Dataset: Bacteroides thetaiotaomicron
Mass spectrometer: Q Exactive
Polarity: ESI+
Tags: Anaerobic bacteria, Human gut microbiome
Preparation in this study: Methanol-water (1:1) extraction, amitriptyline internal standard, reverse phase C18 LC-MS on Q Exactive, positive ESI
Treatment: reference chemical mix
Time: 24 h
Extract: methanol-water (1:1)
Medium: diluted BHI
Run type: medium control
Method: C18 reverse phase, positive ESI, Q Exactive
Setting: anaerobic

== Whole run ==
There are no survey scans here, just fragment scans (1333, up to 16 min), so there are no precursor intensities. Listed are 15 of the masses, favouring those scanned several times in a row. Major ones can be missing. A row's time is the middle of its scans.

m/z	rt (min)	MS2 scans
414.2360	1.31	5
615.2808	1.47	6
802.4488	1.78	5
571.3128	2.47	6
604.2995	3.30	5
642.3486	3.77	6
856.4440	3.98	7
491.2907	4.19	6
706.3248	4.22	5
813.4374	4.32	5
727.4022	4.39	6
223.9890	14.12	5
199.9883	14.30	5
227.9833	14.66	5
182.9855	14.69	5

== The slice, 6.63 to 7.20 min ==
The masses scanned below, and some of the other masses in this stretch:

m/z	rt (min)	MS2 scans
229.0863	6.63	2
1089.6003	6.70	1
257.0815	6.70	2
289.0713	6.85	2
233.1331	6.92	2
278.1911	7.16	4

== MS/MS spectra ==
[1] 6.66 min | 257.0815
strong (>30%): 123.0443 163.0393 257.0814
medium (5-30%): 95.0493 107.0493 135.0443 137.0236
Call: C15H12O4, seen as [M+H]+. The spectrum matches Dihydrodaidzein, O=C1c2ccc(O)cc2OCC1c1ccc(O)cc1 (MSI level 2). (Isoflavonoids).
Annotated peaks:
- 95.0493 C6H7O+ (piece *c1ccc(O)cc1)
- 107.0493 C7H7O+
- 123.0443 C7H7O2+
- 135.0443 C8H7O2+
- 137.0236 C7H5O3+
- 163.0393 C9H7O3+ (piece *C1COc2cc(O)ccc2C1=O)
- 257.0814 C15H13O4+ precursor

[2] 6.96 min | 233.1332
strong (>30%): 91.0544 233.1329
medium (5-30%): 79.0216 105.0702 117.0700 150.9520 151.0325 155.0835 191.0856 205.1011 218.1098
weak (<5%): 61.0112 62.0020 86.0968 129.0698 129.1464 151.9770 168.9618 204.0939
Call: Ion formula C18H17+; adduct and structure open.
Annotated peaks:
- 91.0544 C7H7+
- 105.0702 C8H9+
- 117.0700 C9H9+
- 129.0698 C10H9+
- 191.0856 C15H11+
- 205.1011 C16H13+
- 218.1098 C17H14+•
- 233.1329 C18H17+ precursor

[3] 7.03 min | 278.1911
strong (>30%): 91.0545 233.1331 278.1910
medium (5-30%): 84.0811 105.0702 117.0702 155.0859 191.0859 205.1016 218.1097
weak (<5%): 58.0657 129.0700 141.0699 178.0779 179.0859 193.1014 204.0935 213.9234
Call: Neutral formula C20H23N ([M+H]+); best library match Amitriptyline, SMILES CN(C)CCC=C1c2ccccc2CCc2ccccc21. Belongs to Benzenoids > Dibenzocycloheptenes.
Annotated peaks:
- 58.0657 C3H8N+ dimethyliminium
- 84.0811 C5H10N+
- 91.0545 C7H7+ benzyl/tropylium
- 105.0702 C8H9+
- 117.0702 C9H9+
- 129.0700 C10H9+
- 141.0699 C11H9+
- 155.0859 C12H11+
- 179.0859 C14H11+
- 191.0859 C15H11+
- 193.1014 C15H13+
- 205.1016 C16H13+ (piece *C=C1c2ccccc2CCc2ccccc21)
- 218.1097 C17H14+•
- 233.1331 C18H17+
- 278.1910 C20H24N+ precursor

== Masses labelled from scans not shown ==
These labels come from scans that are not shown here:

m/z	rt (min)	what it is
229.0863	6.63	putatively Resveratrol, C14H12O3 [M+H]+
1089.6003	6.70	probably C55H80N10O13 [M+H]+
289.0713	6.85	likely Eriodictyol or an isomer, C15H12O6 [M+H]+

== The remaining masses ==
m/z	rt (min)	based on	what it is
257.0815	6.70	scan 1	putatively Dihydrodaidzein, C15H12O4 [M+H]+
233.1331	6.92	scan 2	C18H17+
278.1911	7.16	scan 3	putatively Amitriptyline, C20H23N [M+H]+